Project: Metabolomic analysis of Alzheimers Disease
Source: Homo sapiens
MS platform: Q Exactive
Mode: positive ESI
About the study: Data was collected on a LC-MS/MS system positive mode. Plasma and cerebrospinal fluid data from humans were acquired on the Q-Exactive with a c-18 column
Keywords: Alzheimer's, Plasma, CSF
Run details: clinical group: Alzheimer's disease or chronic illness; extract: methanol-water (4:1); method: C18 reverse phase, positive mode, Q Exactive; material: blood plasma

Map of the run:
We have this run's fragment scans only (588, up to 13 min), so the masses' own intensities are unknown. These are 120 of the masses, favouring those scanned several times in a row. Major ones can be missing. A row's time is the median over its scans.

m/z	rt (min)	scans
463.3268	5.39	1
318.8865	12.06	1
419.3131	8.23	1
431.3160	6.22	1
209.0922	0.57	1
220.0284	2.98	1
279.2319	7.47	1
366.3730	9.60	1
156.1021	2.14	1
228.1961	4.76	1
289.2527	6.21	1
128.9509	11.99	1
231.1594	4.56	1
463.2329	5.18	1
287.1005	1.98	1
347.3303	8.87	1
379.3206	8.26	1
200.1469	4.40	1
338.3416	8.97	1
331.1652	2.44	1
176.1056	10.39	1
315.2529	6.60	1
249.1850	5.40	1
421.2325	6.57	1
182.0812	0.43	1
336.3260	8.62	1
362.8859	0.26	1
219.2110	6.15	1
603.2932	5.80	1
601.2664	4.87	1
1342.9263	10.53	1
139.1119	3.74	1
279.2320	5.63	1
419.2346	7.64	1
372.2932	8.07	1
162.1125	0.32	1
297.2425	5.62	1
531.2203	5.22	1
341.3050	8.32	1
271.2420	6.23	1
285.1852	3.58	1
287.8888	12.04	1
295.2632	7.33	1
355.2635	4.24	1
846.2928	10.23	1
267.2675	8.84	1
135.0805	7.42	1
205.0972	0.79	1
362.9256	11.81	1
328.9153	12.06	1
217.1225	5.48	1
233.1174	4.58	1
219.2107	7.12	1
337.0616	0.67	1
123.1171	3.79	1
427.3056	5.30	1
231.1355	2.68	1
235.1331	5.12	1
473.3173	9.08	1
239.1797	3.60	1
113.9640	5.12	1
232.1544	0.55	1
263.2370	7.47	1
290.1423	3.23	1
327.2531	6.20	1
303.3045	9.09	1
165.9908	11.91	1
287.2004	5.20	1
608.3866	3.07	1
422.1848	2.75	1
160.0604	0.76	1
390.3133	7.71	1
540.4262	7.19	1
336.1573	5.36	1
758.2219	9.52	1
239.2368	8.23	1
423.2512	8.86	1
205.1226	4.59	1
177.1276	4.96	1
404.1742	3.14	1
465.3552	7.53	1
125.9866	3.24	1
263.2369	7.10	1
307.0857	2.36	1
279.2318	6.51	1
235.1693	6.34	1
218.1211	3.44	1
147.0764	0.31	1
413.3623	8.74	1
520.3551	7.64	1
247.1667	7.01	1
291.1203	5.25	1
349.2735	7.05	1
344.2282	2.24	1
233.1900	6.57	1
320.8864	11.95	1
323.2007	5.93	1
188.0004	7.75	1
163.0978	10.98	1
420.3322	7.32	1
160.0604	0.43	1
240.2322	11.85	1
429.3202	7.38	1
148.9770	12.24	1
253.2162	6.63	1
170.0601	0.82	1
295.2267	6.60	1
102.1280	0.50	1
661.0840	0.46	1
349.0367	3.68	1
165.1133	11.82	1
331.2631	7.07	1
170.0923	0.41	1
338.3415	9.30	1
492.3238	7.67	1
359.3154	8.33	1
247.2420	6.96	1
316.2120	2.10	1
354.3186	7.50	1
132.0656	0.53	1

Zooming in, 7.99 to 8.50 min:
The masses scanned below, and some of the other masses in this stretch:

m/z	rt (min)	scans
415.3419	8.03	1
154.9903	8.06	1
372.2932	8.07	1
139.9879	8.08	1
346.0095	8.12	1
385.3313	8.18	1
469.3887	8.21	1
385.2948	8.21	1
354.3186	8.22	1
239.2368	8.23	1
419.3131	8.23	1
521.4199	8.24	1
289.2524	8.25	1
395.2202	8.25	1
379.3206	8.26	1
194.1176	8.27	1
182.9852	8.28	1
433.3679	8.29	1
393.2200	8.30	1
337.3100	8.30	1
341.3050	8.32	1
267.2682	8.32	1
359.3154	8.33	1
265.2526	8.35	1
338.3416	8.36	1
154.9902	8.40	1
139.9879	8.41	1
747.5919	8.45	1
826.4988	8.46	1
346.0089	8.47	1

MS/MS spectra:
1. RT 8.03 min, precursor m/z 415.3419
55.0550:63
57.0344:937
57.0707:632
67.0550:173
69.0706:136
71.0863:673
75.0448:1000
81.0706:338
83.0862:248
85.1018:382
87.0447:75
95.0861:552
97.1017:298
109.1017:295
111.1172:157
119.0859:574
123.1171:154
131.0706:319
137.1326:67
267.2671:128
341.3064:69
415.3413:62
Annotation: C24H47O5+; most likely C24H46O5 as [M+H]+. No structure assigned.
Assigned peaks: 55.0550: C4H7+; 57.0344: C3H5O+; 57.0707: C4H9+; 67.0550: C5H7+; 69.0706: C5H9+; 71.0863: C5H11+; 75.0448: C3H7O2+; 81.0706: C6H9+; 83.0862: C6H11+; 85.1018: C6H13+; 87.0447: C4H7O2+; 95.0861: C7H11+; 97.1017: C7H13+; 109.1017: C8H13+; 111.1172: C8H15+; 119.0859: C9H11+; 123.1171: C9H15+; 131.0706: C6H11O3+; 137.1326: C10H17+; 341.3064: C21H41O3+ (C3H6O2 lost); 415.3413: C24H47O5+ (precursor)
Chance of each structure for C24H48O6 [M+H-H2O]+: 3-(2,3-Dihydroxypropoxy)-2-hydroxypropyl stearate, CCCCCCCCCCCCCCCCCC(=O)OCC(O)COCC(O)CO (11%); [2-(2,3-dihydroxypropoxy)-3-hydroxypropyl] octadecanoate, CCCCCCCCCCCCCCCCCC(=O)OCC(CO)OCC(O)CO (3%); not listed (86%)

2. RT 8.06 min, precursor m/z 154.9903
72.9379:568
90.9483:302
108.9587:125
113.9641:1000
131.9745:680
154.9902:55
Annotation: Likely inorganic or metal-containing ion.

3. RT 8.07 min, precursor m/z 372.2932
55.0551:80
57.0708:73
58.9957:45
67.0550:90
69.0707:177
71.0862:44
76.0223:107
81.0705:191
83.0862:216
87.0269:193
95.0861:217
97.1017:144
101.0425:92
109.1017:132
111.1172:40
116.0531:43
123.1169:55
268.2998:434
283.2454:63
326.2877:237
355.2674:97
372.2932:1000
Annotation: C21H42NO2S+; most likely C21H41NO2S as [M+H]+. No structure assigned.
Assigned peaks: 55.0551: C4H7+; 57.0708: C4H9+; 58.9957: C2H3S+; 67.0550: C5H7+; 69.0707: C5H9+; 71.0862: C5H11+; 76.0223: C2H6NS+; 81.0705: C6H9+; 83.0862: C6H11+; 87.0269: C4H7S+; 95.0861: C7H11+; 97.1017: C7H13+; 101.0425: C5H9S+; 109.1017: C8H13+; 111.1172: C8H15+; 116.0531: C5H10NS+; 123.1169: C9H15+; 326.2877: C20H40NS+ (CH2O2 lost); 355.2674: C21H39O2S+ (NH3 lost); 372.2932: C21H42NO2S+ (precursor)
Chance of each structure for C21H41NO2S [M+H]+: CCCCCCCCCCCCCCCCCC1NC(C(=O)O)CS1 (in silico) (20%); not listed (80%)

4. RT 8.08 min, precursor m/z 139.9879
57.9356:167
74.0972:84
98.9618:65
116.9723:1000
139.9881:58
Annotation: Likely inorganic or metal-containing ion.

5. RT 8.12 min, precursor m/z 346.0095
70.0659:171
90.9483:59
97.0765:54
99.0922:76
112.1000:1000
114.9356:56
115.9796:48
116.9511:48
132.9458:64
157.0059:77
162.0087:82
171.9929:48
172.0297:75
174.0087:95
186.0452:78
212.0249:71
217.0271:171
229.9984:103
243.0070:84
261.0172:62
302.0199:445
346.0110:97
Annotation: Precursor loses CO2 to 302.0199. Fragments with one fitting formula: 99.0922 C5H11N2+, 97.0765 C5H9N2+, 70.0659 C4H8N+. Possible markers: 70.0659 (proline immonium).

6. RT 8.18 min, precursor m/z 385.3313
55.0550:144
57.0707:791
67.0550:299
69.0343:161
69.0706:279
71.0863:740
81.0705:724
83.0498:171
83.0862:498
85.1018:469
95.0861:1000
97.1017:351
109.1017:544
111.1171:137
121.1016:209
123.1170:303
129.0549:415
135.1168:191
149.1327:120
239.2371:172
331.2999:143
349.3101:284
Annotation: C23H45O4+; most likely C23H44O4 as [M+H]+. No structure assigned. Likely class: Fatty Acyls.
Assigned peaks: 55.0550: C4H7+; 57.0707: C4H9+; 67.0550: C5H7+; 69.0343: C4H5O+; 69.0706: C5H9+; 71.0863: C5H11+; 81.0705: C6H9+; 83.0498: C5H7O+; 83.0862: C6H11+; 85.1018: C6H13+; 95.0861: C7H11+; 97.1017: C7H13+; 109.1017: C8H13+; 111.1171: C8H15+; 121.1016: C9H13+; 123.1170: C9H15+; 129.0549: C6H9O3+; 135.1168: C10H15+; 149.1327: C11H17+; 239.2371: C16H31O+; 331.2999: C23H39O+ (3 H2O lost)
Chance of each structure for C23H44O4 [M+H]+: Tricosanedioic acid, O=C(O)CCCCCCCCCCCCCCCCCCCCCC(=O)O (7%); not listed (93%)

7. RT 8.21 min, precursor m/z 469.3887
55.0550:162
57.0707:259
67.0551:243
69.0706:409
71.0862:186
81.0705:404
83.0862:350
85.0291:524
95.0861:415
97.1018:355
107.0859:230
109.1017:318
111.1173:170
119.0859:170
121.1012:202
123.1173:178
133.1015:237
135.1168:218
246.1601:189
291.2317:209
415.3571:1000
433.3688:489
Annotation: Tentative composition C28H53O5+. This ion alone may not settle the call.
Assigned peaks: 55.0550: C4H7+; 57.0707: C4H9+; 67.0551: C5H7+; 69.0706: C5H9+; 71.0862: C5H11+; 81.0705: C6H9+; 83.0862: C6H11+; 85.0291: C4H5O2+; 95.0861: C7H11+; 97.1018: C7H13+; 107.0859: C8H11+; 109.1017: C8H13+; 111.1173: C8H15+; 119.0859: C9H11+; 121.1012: C9H13+; 123.1173: C9H15+; 133.1015: C10H13+; 135.1168: C10H15+; 433.3688: C28H49O3+ (2 H2O lost)

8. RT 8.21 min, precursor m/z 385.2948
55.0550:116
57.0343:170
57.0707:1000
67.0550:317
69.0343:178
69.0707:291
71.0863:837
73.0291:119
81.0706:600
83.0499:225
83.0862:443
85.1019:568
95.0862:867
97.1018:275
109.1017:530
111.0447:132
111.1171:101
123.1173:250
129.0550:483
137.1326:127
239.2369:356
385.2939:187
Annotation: The ion is C22H41O5+.
Assigned peaks: 55.0550: C4H7+; 57.0343: C3H5O+; 57.0707: C4H9+; 67.0550: C5H7+; 69.0343: C4H5O+; 69.0707: C5H9+; 71.0863: C5H11+; 73.0291: C3H5O2+; 81.0706: C6H9+; 83.0499: C5H7O+; 83.0862: C6H11+; 85.1019: C6H13+; 95.0862: C7H11+; 97.1018: C7H13+; 109.1017: C8H13+; 111.0447: C6H7O2+; 111.1171: C8H15+; 123.1173: C9H15+; 129.0550: C6H9O3+; 137.1326: C10H17+; 239.2369: C16H31O+; 385.2939: C22H41O5+ (precursor)

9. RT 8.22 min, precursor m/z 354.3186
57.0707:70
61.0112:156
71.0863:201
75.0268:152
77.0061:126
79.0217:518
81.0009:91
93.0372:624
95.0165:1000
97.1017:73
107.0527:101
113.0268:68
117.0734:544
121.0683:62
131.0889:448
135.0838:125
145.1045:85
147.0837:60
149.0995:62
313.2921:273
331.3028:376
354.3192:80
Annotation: Fragments with one fitting formula: 97.1017 C7H13+, 71.0863 C5H11+.

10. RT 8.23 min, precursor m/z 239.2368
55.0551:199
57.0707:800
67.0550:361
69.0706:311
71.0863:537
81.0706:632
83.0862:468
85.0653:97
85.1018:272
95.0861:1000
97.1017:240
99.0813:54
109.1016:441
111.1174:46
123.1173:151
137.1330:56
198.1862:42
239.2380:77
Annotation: The ion is C16H31O+.
Assigned peaks: 55.0551: C4H7+; 57.0707: C4H9+; 67.0550: C5H7+; 69.0706: C5H9+; 71.0863: C5H11+; 81.0706: C6H9+; 83.0862: C6H11+; 85.0653: C5H9O+; 85.1018: C6H13+; 95.0861: C7H11+; 97.1017: C7H13+; 99.0813: C6H11O+; 109.1016: C8H13+; 111.1174: C8H15+; 123.1173: C9H15+; 137.1330: C10H17+; 239.2380: C16H31O+ (precursor)

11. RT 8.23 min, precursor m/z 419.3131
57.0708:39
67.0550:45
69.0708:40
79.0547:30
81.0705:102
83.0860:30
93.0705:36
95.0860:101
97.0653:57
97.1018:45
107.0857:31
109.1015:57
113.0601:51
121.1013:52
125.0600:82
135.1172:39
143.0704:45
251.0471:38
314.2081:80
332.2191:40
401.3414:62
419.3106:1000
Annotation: Tentative formulas, best first: C24H44NaO4+, score 0.10. Fragments with one fitting formula: 143.0704 C7H11O3+, 135.1172 C10H15+, 125.0600 C7H9O2+, 121.1013 C9H13+, 113.0601 C6H9O2+, 109.1015 C8H13+, 107.0857 C8H11+, 97.1018 C7H13+, 97.0653 C6H9O+, 95.0860 C7H11+, 93.0705 C7H9+, 83.0860 C6H11+, 81.0705 C6H9+, 79.0547 C6H7+, 67.0550 C5H7+.

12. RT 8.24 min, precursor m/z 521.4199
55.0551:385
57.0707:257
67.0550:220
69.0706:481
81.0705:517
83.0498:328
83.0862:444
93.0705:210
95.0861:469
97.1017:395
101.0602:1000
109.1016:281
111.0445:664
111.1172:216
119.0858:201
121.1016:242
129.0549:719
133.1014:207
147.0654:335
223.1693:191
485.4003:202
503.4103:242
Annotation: C32H57O5+; most likely C32H56O5 as [M+H]+. No structure assigned.
Assigned peaks: 55.0551: C4H7+; 57.0707: C4H9+; 67.0550: C5H7+; 69.0706: C5H9+; 81.0705: C6H9+; 83.0498: C5H7O+; 83.0862: C6H11+; 93.0705: C7H9+; 95.0861: C7H11+; 97.1017: C7H13+; 101.0602: C5H9O2+; 109.1016: C8H13+; 111.0445: C6H7O2+; 111.1172: C8H15+; 119.0858: C9H11+; 121.1016: C9H13+; 129.0549: C6H9O3+; 133.1014: C10H13+; 147.0654: C6H11O4+; 223.1693: C14H23O2+; 485.4003: C32H53O3+ (2 H2O lost); 503.4103: C32H55O4+ (H2O lost)

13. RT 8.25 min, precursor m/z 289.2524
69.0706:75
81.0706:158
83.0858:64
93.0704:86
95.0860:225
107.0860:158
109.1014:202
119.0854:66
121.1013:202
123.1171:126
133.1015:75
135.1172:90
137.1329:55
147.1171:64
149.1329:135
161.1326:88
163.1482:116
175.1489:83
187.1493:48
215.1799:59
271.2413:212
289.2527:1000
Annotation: The ion is C20H33O+.
Assigned peaks: 69.0706: C5H9+; 81.0706: C6H9+; 83.0858: C6H11+; 93.0704: C7H9+; 95.0860: C7H11+; 107.0860: C8H11+; 109.1014: C8H13+; 119.0854: C9H11+; 121.1013: C9H13+; 123.1171: C9H15+; 133.1015: C10H13+; 135.1172: C10H15+; 137.1329: C10H17+; 147.1171: C11H15+; 149.1329: C11H17+; 161.1326: C12H17+; 163.1482: C12H19+; 175.1489: C13H19+; 187.1493: C14H19+; 215.1799: C16H23+ (C4H10O lost); 289.2527: C20H33O+ (precursor)

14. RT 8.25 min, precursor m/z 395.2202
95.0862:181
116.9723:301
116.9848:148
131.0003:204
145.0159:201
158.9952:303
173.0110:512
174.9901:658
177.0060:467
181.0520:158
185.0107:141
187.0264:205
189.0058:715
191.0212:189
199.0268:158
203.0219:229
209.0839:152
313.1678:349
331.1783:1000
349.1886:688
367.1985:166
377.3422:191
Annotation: Fragments with one fitting formula: 95.0862 C7H11+.

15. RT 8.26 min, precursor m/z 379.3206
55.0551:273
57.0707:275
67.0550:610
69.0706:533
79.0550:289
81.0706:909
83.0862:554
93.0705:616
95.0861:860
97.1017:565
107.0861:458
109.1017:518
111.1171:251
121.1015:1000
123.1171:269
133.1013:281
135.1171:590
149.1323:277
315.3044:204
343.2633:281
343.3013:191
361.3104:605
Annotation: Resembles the [M+H]+ spectrum of FA 20:2 (m/z 309.2788); the precursor differs by +C4H6O. So [M+H]+ of C24H42O3. Treat the relationship as a lead only.
Assigned peaks: 67.0550: C5H7+; 79.0550: C6H7+; 81.0706: C6H9+; 83.0862: C6H11+; 93.0705: C7H9+; 95.0861: C7H11+; 97.1017: C7H13+; 107.0861: C8H11+; 109.1017: C8H13+; 111.1171: C8H15+; 121.1015: C9H13+; 123.1171: C9H15+; 133.1013: C10H13+; 135.1171: C10H15+; 149.1323: C11H17+; 343.3013: C24H39O+ (2 H2O lost); 361.3104: C24H41O2+ (H2O lost)

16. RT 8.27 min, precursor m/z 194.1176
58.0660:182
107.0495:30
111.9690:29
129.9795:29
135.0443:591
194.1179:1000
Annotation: Tentatively (4-carboxyphenyl)methyl-trimethylazanium, C[N+](C)(C)Cc1ccc(C(=O)O)cc1 (C11H16NO2, [M]+).
Assigned peaks: 58.0660: C3H8N+; 107.0495: C7H7O+ (C4H9NO lost); 135.0443: C8H7O2+ (C3H9N lost); 194.1179: C11H16NO2+ (precursor)
Chance of each structure for C11H16NO2 [M]+: (4-carboxyphenyl)methyl-trimethylazanium, C[N+](C)(C)Cc1ccc(C(=O)O)cc1 (58%); (3-carboxyphenyl)methyl-trimethylazanium, C[N+](C)(C)Cc1cccc(C(=O)O)c1 (6%); not listed (36%)

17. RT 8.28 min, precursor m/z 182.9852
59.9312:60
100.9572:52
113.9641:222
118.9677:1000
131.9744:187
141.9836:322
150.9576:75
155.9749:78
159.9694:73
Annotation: Likely inorganic or metal-containing ion.

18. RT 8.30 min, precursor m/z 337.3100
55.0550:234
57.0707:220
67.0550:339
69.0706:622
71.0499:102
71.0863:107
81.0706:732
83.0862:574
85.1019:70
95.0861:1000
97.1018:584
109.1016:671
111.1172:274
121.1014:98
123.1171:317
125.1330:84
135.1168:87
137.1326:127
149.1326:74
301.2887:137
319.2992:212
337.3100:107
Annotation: The ion is C22H41O2+.
Assigned peaks: 55.0550: C4H7+; 57.0707: C4H9+; 67.0550: C5H7+; 69.0706: C5H9+; 71.0499: C4H7O+; 71.0863: C5H11+; 81.0706: C6H9+; 83.0862: C6H11+; 85.1019: C6H13+; 95.0861: C7H11+; 97.1018: C7H13+; 109.1016: C8H13+; 111.1172: C8H15+; 121.1014: C9H13+; 123.1171: C9H15+; 125.1330: C9H17+; 135.1168: C10H15+; 137.1326: C10H17+; 149.1326: C11H17+; 337.3100: C22H41O2+ (precursor)

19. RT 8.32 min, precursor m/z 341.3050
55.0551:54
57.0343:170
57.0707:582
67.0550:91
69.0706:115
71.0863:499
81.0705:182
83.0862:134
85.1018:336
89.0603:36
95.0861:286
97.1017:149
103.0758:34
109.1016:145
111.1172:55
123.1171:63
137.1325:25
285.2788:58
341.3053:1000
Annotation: Likely the lipid MG 18:0 (C21H42O4, [M+H-H2O]+).
Assigned peaks: 55.0551: C4H7+; 57.0343: C3H5O+; 57.0707: C4H9+; 67.0550: C5H7+; 69.0706: C5H9+; 71.0863: C5H11+; 81.0705: C6H9+; 83.0862: C6H11+; 85.1018: C6H13+; 95.0861: C7H11+; 97.1017: C7H13+; 103.0758: C5H11O2+; 109.1016: C8H13+; 111.1172: C8H15+; 123.1171: C9H15+; 137.1325: C10H17+; 341.3053: C21H41O3+ (precursor)

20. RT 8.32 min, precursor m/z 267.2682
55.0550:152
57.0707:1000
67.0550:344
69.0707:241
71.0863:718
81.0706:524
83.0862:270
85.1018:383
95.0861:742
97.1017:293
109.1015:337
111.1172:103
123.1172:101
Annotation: The ion is C18H35O+.
Assigned peaks: 55.0550: C4H7+; 57.0707: C4H9+; 67.0550: C5H7+; 69.0707: C5H9+; 71.0863: C5H11+; 81.0706: C6H9+; 83.0862: C6H11+; 85.1018: C6H13+; 95.0861: C7H11+; 97.1017: C7H13+; 109.1015: C8H13+; 111.1172: C8H15+; 123.1172: C9H15+

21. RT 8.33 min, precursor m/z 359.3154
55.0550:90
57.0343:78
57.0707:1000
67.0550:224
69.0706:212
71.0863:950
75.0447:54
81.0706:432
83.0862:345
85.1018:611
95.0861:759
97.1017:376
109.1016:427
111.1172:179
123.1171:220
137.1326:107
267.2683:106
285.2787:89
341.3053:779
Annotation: Elutes with scan 19, and the two masses fit one molecule, C21H42O4, as [M+H-H2O]+ there and [M+H]+ here. Lipid MG 18:0 (C21H42O4, [M+H]+), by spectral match.
Assigned peaks: 55.0550: C4H7+; 57.0343: C3H5O+; 57.0707: C4H9+; 67.0550: C5H7+; 69.0706: C5H9+; 71.0863: C5H11+; 75.0447: C3H7O2+; 81.0706: C6H9+; 83.0862: C6H11+; 85.1018: C6H13+; 95.0861: C7H11+; 97.1017: C7H13+; 109.1016: C8H13+; 111.1172: C8H15+; 123.1171: C9H15+; 137.1326: C10H17+; 267.2683: C18H35O+ (C3H8O3 lost); 341.3053: C21H41O3+ (H2O lost)

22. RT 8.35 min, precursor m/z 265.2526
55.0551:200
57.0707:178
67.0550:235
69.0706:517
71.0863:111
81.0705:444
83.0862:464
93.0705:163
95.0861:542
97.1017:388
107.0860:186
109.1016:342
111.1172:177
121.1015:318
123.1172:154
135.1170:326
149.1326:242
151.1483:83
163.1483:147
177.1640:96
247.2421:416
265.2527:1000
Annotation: C18H34O2, seen as [M+H-H2O]+: FA 18:1.
Assigned peaks: 55.0551: C4H7+; 57.0707: C4H9+; 67.0550: C5H7+; 69.0706: C5H9+; 71.0863: C5H11+; 81.0705: C6H9+; 83.0862: C6H11+; 93.0705: C7H9+; 95.0861: C7H11+; 97.1017: C7H13+; 107.0860: C8H11+; 109.1016: C8H13+; 111.1172: C8H15+; 121.1015: C9H13+; 123.1172: C9H15+; 135.1170: C10H15+; 149.1326: C11H17+; 151.1483: C11H19+; 163.1483: C12H19+; 177.1640: C13H21+ (C5H12O lost); 247.2421: C18H31+ (H2O lost); 265.2527: C18H33O+ (precursor)

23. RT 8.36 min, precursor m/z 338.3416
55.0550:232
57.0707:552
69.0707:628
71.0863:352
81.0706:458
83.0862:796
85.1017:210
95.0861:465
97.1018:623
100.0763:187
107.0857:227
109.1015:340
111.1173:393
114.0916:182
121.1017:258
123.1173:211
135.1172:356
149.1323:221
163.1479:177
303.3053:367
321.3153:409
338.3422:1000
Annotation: C22H44NO+; most likely C22H43NO as [M+H]+. No structure assigned.
Assigned peaks: 55.0550: C4H7+; 57.0707: C4H9+; 69.0707: C5H9+; 71.0863: C5H11+; 81.0706: C6H9+; 83.0862: C6H11+; 85.1017: C6H13+; 95.0861: C7H11+; 97.1018: C7H13+; 100.0763: C5H10NO+; 107.0857: C8H11+; 109.1015: C8H13+; 111.1173: C8H15+; 114.0916: C6H12NO+; 121.1017: C9H13+; 123.1173: C9H15+; 135.1172: C10H15+; 149.1323: C11H17+; 163.1479: C12H19+; 303.3053: C22H39+ (H2O + NH3 lost); 321.3153: C22H41O+ (NH3 lost); 338.3422: C22H44NO+ (precursor)

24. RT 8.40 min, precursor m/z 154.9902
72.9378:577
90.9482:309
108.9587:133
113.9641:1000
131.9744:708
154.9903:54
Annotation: Likely inorganic or metal-containing ion.

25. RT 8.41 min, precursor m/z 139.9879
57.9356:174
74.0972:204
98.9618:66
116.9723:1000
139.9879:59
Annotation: Likely inorganic or metal-containing ion.

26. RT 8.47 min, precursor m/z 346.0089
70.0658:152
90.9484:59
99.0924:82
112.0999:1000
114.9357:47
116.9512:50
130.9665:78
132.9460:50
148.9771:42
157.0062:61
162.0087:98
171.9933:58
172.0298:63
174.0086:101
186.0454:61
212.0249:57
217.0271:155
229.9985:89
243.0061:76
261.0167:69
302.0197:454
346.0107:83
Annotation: Precursor loses CO2 to 302.0197. Fragments with one fitting formula: 99.0924 C5H11N2+, 70.0658 C4H8N+. Possible markers: 70.0658 (proline immonium).

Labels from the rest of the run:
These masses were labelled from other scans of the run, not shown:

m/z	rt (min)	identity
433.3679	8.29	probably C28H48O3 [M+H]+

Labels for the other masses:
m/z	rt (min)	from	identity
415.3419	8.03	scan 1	probably C24H46O5 [M+H]+
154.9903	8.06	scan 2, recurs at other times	probably an inorganic or metal-containing ion (perhaps background, or a peak's tail)
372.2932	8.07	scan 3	probably C21H41NO2S [M+H]+
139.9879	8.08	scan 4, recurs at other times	probably an inorganic or metal-containing ion (perhaps background, or a peak's tail)
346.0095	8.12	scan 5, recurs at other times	no label (perhaps background, or a peak's tail)
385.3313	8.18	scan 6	probably C23H44O4 [M+H]+
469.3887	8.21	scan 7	tentatively C28H53O5+
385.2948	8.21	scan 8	C22H41O5+
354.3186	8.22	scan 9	no label
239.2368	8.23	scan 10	C16H31O+
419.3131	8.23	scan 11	no label
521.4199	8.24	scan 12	probably C32H56O5 [M+H]+
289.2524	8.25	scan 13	C20H33O+
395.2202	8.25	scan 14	no label
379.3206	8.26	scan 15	probably C24H42O3 [M+H]+
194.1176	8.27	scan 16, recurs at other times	tentatively (4-carboxyphenyl)methyl-trimethylazanium, C11H16NO2 [M]+, usually a lab contaminant (perhaps background, or a peak's tail)
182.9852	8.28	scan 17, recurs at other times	probably an inorganic or metal-containing ion (perhaps background, or a peak's tail)
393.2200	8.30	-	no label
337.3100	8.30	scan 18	C22H41O2+
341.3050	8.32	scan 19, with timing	probably [M+H-H2O]+ of the molecule that gives 359.3154 (putatively MG 18:0)
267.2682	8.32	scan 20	C18H35O+
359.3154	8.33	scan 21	putatively MG 18:0, C21H42O4 [M+H]+
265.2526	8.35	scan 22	putatively FA 18:1, C18H34O2 [M+H-H2O]+
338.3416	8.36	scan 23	probably C22H43NO [M+H]+
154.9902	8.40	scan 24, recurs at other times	probably an inorganic or metal-containing ion (perhaps background, or a peak's tail)
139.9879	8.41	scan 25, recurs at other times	probably an inorganic or metal-containing ion (perhaps background, or a peak's tail)
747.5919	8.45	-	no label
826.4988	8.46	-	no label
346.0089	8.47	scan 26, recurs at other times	no label (perhaps background, or a peak's tail)

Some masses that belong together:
- At 8.33 min, 2 masses probably come from one molecule, putatively MG 18:0 (C21H42O4): 359.3154 [M+H]+ and 341.3050 [M+H-H2O]+.